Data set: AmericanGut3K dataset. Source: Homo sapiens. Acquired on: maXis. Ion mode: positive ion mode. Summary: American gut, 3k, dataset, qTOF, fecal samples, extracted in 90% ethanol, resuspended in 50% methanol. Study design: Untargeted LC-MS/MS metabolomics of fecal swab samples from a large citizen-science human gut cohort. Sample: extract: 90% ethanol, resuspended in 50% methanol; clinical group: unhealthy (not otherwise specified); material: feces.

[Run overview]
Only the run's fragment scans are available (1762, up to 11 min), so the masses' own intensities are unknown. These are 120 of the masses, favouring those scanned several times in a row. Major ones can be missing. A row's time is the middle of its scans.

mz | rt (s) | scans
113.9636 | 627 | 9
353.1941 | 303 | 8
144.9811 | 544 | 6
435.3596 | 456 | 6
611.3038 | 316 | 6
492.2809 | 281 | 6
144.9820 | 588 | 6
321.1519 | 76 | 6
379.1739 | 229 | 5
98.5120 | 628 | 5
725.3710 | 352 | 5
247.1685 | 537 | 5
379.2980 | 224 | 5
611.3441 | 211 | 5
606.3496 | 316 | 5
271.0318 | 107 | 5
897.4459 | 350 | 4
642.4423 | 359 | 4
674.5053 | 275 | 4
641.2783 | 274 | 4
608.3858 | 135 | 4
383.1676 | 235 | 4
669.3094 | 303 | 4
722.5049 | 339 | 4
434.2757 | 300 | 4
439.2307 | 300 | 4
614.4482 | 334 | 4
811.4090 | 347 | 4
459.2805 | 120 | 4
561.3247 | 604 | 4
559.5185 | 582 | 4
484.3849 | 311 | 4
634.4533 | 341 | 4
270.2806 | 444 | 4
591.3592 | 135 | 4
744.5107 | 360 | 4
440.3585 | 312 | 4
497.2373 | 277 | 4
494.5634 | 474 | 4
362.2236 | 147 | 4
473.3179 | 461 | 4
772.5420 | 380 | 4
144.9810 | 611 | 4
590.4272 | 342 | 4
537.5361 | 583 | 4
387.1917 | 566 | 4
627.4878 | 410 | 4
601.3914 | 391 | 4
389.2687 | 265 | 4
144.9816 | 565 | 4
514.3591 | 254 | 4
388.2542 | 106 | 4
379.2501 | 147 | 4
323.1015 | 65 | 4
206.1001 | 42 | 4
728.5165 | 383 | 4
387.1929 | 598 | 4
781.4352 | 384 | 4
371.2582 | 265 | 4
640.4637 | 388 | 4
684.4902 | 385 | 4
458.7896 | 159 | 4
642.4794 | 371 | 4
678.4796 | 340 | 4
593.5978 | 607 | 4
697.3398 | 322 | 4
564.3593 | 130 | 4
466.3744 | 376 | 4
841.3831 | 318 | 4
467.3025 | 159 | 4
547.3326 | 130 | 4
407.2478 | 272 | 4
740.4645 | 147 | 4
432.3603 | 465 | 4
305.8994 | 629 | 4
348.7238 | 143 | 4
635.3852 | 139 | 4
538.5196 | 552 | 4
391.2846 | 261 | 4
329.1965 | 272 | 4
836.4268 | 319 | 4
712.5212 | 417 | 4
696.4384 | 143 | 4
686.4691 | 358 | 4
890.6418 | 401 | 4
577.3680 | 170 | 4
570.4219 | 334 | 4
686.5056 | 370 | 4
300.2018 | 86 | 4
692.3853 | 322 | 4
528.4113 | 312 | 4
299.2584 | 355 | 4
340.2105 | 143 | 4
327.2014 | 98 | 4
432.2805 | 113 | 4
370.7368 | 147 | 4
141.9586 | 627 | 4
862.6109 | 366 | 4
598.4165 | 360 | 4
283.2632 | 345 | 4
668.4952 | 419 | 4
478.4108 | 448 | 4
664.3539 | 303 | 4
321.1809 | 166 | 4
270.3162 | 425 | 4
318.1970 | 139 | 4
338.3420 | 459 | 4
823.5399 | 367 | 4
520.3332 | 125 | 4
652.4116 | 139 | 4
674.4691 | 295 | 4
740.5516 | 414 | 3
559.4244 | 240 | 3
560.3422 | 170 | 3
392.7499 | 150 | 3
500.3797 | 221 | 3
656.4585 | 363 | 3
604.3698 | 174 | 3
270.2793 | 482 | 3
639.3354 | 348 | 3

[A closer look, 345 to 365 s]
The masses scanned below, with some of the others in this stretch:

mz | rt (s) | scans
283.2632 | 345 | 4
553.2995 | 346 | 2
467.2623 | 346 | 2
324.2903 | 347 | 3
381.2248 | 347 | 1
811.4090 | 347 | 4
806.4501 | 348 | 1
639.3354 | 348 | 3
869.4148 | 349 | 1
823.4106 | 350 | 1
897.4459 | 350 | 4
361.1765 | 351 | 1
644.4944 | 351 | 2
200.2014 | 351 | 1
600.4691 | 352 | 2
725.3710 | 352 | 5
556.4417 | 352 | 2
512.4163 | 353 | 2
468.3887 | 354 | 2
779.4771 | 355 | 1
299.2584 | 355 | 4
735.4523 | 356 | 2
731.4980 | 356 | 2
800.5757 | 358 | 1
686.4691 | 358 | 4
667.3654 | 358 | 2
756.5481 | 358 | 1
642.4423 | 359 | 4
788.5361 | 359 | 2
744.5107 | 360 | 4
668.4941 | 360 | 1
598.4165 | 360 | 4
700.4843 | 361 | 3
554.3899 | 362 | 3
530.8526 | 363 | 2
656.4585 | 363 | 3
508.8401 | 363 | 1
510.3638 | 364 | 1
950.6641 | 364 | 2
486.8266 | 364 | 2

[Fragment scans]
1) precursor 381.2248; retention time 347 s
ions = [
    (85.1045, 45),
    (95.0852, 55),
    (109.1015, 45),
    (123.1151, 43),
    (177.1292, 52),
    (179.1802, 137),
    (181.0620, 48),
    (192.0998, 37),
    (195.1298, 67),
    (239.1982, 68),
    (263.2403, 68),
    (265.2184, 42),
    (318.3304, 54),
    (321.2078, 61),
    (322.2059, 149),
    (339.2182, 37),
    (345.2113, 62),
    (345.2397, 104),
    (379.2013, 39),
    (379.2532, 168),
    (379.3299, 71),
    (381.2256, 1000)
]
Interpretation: Low-mass fragments fit 109.1015 C8H13+, 95.0852 C7H11+.

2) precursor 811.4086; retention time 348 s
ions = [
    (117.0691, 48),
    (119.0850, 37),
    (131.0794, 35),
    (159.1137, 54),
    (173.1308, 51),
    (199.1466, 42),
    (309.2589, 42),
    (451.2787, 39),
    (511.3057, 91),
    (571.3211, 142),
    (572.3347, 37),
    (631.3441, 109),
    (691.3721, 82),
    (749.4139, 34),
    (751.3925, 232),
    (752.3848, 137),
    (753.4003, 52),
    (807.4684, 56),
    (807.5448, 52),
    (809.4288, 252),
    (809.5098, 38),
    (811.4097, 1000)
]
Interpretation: Neutral losses: C6H12O6 to 631.3441. Low-mass fragments fit 119.0850 C9H11+, 117.0691 C9H9+.

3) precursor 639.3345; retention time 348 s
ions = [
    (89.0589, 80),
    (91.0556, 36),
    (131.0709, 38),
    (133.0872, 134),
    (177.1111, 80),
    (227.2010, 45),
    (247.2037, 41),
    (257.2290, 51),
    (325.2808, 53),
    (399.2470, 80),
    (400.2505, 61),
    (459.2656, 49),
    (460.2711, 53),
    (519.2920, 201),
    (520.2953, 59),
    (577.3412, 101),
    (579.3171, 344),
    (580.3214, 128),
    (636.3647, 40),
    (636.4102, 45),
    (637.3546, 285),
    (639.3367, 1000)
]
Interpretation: Low-mass fragments fit 131.0709 C6H11O3+, 89.0589 C4H9O2+.

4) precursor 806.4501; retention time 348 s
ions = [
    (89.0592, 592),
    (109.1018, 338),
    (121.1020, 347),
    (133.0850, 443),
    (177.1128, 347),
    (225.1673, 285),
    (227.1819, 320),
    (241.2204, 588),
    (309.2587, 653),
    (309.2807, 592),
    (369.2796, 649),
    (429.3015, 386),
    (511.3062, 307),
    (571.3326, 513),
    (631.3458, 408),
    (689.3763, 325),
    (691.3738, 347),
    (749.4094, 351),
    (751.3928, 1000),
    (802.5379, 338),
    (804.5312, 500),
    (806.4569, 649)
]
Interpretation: Low-mass fragments fit 109.1018 C8H13+, 89.0592 C4H9O2+.

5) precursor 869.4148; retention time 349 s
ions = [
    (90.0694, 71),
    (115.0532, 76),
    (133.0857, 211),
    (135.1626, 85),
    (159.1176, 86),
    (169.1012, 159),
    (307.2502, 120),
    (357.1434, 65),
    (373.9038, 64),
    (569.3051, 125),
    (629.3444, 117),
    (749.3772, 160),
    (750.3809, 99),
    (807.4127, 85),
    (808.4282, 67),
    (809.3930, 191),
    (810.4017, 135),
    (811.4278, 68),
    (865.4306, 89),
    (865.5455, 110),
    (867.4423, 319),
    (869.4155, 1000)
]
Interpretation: Neutral losses: C2H4O2 to 809.3930. Low-mass fragments fit 169.1012 C13H13+, 115.0532 C9H7+.

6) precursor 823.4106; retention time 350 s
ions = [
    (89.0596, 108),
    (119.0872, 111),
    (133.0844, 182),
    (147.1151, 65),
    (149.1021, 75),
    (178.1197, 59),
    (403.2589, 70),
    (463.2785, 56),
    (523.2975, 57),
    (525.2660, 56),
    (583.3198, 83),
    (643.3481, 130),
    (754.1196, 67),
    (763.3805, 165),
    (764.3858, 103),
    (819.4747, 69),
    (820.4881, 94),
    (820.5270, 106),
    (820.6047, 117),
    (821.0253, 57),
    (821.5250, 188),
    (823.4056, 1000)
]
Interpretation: Tentative composition C40H64NaO16+.

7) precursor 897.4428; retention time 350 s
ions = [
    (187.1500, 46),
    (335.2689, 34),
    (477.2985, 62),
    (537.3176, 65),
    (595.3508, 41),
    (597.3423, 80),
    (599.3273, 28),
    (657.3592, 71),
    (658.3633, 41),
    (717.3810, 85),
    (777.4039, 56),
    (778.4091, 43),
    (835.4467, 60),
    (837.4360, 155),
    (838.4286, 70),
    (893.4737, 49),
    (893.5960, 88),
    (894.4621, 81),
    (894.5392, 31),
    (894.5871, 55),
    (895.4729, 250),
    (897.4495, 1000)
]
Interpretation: Neutral losses: C6H12O6 to 717.3810.

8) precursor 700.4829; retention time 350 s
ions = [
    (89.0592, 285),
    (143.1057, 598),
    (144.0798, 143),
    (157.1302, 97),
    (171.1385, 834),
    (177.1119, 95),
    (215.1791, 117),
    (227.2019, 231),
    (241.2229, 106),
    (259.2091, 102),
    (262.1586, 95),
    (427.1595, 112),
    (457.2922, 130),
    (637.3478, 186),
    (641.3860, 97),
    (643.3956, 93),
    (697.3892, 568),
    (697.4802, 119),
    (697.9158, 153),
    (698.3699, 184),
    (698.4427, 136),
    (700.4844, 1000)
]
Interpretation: Ion formula C34H70NO13+; adduct and structure open. This scan alone may not settle the call.

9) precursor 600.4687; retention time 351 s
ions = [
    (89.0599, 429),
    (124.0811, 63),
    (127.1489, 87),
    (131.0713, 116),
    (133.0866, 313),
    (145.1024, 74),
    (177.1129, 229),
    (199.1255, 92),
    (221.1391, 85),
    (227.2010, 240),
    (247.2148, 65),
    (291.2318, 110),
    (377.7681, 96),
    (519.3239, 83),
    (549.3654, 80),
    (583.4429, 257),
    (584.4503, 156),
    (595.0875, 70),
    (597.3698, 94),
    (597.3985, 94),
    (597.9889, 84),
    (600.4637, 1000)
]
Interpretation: Tentatively Polidocanol, CCCCCCCCCCCCOCCOCCOCCOCCOCCOCCOCCOCCOCCO or a related isomer (C30H62O10, [M+NH4]+).

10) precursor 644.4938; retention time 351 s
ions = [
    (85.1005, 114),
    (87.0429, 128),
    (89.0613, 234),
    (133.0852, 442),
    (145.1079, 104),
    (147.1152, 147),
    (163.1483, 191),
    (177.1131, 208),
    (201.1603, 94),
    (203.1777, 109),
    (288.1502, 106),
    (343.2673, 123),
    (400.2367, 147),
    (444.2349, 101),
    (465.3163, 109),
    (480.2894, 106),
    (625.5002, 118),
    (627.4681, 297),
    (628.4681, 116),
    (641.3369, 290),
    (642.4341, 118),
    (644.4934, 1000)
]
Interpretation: Ion C32H70NO11+, likely [M+NH4]+ of C32H66O11; structure open.

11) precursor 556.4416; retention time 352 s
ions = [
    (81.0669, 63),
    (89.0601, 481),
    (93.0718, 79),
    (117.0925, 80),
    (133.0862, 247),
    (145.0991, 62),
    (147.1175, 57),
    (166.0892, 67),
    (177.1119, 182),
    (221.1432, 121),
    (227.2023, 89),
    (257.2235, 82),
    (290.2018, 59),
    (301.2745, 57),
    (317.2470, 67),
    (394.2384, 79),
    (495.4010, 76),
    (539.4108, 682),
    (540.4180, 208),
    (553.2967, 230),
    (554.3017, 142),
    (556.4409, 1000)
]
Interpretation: Ion C28H62NO9+, likely [M+NH4]+ of C28H58O9; structure open. Estimated probability 0.90. Likely class: Organooxygen compounds.
Ranked candidates for C28H58O9 [M+NH4]+: Octaethylene glycol monododecyl ether, CCCCCCCCCCCCOCCOCCOCCOCCOCCOCCOCCOCCO: 49%; not listed: 51%
Peak assignments: 89.0601 C4H9O2+; 147.1175 C11H15+; 301.2745 C18H37O3+; 539.4108 C28H59O9+ loss of NH3; 556.4409 C28H62NO9+ precursor

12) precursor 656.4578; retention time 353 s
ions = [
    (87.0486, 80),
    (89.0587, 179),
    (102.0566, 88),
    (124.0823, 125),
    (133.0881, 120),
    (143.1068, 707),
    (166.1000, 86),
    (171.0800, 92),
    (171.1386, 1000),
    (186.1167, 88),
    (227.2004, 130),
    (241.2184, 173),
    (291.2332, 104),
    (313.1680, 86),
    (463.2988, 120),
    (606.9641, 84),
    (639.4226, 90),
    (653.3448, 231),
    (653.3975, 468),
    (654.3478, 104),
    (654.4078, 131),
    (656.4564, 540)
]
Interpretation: Tentative composition C32H66NO12+. Another ion of the same compound would help confirm this. Estimated probability 0.55.
Peak assignments: 89.0587 C4H9O2+; 143.1068 C8H15O2+; 171.0800 C12H11O+; 171.1386 C10H19O2+; 227.2004 C14H27O2+; 656.4564 C32H66NO12+ precursor

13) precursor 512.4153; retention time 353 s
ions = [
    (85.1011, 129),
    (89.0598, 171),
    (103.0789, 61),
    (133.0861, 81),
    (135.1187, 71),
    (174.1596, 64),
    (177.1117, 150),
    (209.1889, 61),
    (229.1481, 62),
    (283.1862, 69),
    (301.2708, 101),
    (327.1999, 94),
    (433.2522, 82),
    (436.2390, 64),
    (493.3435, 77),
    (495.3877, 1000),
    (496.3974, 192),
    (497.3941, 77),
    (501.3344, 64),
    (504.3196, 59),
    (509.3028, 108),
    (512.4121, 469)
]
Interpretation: Neutral losses: NH3 to 495.3877. Low-mass fragments fit 174.1596 C8H20N3O+, 89.0598 C4H9O2+, 85.1011 C6H13+. Tentative formulas, best first: C27H54N5O4+, score 0.14.

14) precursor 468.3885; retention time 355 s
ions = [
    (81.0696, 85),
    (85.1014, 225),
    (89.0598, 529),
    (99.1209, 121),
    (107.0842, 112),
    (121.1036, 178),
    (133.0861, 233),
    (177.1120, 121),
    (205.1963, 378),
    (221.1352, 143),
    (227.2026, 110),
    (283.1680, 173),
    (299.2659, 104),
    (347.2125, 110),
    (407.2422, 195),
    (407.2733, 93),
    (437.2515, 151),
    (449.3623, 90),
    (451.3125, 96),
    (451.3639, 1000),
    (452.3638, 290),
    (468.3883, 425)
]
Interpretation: Ion C24H54NO7+, likely [M+NH4]+ of C24H50O7; structure open. Estimated probability 0.75. Likely class: Organooxygen compounds.
Ranked candidates for C24H50O7 [M+NH4]+: Hexaethylene glycol monododecyl ether, CCCCCCCCCCCCOCCOCCOCCOCCOCCOCCO: 38%; not listed: 62%
Peak assignments: 81.0696 C6H9+; 85.1014 C6H13+; 451.3639 C24H51O7+ loss of NH3; 468.3883 C24H54NO7+ precursor

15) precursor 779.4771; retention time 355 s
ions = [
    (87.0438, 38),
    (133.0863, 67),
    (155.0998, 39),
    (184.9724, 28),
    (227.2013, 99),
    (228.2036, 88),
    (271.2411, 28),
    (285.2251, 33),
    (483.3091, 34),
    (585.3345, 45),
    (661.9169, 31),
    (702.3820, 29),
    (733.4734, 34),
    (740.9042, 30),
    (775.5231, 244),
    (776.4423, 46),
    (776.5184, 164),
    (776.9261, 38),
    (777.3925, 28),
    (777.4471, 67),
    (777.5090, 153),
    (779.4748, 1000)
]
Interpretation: Neutral losses: CH2O2 to 733.4734. Low-mass fragments fit 87.0438 C4H7O2+.

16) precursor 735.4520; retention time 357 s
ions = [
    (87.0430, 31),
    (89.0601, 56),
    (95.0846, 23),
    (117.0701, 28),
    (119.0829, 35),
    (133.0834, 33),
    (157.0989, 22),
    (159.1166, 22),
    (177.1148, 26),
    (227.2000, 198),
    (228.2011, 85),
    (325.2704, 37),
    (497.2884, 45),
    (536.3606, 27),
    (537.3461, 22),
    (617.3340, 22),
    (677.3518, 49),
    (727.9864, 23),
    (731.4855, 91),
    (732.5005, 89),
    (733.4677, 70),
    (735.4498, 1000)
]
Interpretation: Low-mass fragments fit 159.1166 C12H15+, 117.0701 C9H9+, 95.0846 C7H11+, 89.0601 C4H9O2+, 87.0430 C4H7O2+.

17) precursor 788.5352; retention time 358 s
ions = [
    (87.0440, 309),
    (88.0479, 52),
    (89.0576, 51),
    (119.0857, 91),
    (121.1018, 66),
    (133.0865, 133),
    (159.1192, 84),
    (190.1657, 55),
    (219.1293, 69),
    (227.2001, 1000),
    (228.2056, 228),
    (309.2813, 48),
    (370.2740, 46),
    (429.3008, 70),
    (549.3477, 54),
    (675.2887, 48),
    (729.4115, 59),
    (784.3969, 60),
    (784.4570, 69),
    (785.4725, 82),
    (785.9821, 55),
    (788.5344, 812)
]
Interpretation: Low-mass fragments fit 121.1018 C9H13+, 119.0857 C9H11+, 87.0440 C4H7O2+.

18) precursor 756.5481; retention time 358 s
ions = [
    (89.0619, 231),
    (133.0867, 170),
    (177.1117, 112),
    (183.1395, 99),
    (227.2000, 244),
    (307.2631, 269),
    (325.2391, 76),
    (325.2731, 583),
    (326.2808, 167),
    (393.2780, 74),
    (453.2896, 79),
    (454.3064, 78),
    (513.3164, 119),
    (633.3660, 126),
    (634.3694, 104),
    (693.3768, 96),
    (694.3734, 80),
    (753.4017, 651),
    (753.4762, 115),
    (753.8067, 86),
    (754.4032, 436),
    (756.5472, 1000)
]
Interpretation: Ion C38H78NO13+, likely [M+NH4]+ of C38H74O13; structure open.

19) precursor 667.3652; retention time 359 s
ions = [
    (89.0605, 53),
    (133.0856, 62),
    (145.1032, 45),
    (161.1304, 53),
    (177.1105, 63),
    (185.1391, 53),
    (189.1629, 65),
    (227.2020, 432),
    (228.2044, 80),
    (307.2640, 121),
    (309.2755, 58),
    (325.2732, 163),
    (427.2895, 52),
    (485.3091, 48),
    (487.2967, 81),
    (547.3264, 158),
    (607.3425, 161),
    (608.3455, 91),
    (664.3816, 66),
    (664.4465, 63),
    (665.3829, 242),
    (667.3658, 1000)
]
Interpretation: Neutral losses: C2H4O2 to 607.3425. Low-mass fragments fit 89.0605 C4H9O2+.

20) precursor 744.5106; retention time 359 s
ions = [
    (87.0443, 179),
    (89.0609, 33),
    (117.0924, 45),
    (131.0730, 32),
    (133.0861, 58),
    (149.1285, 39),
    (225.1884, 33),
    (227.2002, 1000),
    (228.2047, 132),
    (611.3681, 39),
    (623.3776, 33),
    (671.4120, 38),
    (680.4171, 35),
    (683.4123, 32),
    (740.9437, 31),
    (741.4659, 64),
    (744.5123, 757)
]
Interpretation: Low-mass fragments fit 87.0443 C4H7O2+.

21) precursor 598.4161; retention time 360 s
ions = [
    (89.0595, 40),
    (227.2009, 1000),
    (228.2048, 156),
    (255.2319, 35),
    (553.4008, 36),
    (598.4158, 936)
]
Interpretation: Tentatively CCCCCCCCCCCC(=O)OCCOCCOCCOCCOCCOCCOCCOCCC(=O)O or a related isomer (C29H56O11, [M+NH4]+). Estimated probability 0.56.
Peak assignments: 89.0595 C4H9O2+; 227.2009 C14H27O2+; 598.4158 C29H60NO11+ precursor

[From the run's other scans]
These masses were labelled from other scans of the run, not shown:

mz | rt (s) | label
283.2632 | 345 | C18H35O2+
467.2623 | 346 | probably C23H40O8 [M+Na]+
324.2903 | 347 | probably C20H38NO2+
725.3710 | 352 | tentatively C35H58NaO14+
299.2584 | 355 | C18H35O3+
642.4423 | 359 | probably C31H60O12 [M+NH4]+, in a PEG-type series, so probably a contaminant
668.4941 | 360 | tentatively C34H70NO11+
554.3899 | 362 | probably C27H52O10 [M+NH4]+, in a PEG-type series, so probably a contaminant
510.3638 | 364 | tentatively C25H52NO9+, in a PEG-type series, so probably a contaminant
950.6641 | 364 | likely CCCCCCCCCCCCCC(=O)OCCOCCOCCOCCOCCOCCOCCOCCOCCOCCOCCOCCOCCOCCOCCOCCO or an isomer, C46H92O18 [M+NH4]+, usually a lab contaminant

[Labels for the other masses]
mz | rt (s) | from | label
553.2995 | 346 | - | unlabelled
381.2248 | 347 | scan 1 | unlabelled
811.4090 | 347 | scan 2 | unlabelled
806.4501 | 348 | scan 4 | unlabelled
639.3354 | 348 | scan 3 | unlabelled
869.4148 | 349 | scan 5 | unlabelled
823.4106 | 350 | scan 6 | tentatively C40H64NaO16+
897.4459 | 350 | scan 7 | unlabelled
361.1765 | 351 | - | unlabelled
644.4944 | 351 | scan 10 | probably C32H66O11 [M+NH4]+, in a PEG-type series, so probably a contaminant
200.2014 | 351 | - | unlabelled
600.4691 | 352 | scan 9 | tentatively Polidocanol or an isomer, C30H62O10 [M+NH4]+, usually a lab contaminant
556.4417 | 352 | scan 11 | probably C28H58O9 [M+NH4]+, in a PEG-type series, so probably a contaminant
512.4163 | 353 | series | probably an ethoxylated polymer, in a series 44.026 Da apart in neutral mass
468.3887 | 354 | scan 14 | probably C24H50O7 [M+NH4]+, in a PEG-type series, so probably a contaminant
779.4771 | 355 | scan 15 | unlabelled
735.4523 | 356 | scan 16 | unlabelled
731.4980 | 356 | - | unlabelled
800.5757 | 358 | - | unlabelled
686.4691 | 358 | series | probably an ethoxylated polymer, in a series 44.026 Da apart in neutral mass
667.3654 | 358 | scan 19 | unlabelled
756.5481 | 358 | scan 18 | probably C38H74O13 [M+NH4]+
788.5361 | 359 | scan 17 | unlabelled
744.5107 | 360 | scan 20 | unlabelled
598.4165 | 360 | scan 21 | tentatively CCCCCCCCCCCC(=O)OCCOCCOCCOCCOCCOCCOCCOCCC(=O)O or an isomer, C29H56O11 [M+NH4]+, usually a lab contaminant
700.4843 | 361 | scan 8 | probably C34H70NO13+
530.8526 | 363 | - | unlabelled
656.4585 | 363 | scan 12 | tentatively C32H66NO12+
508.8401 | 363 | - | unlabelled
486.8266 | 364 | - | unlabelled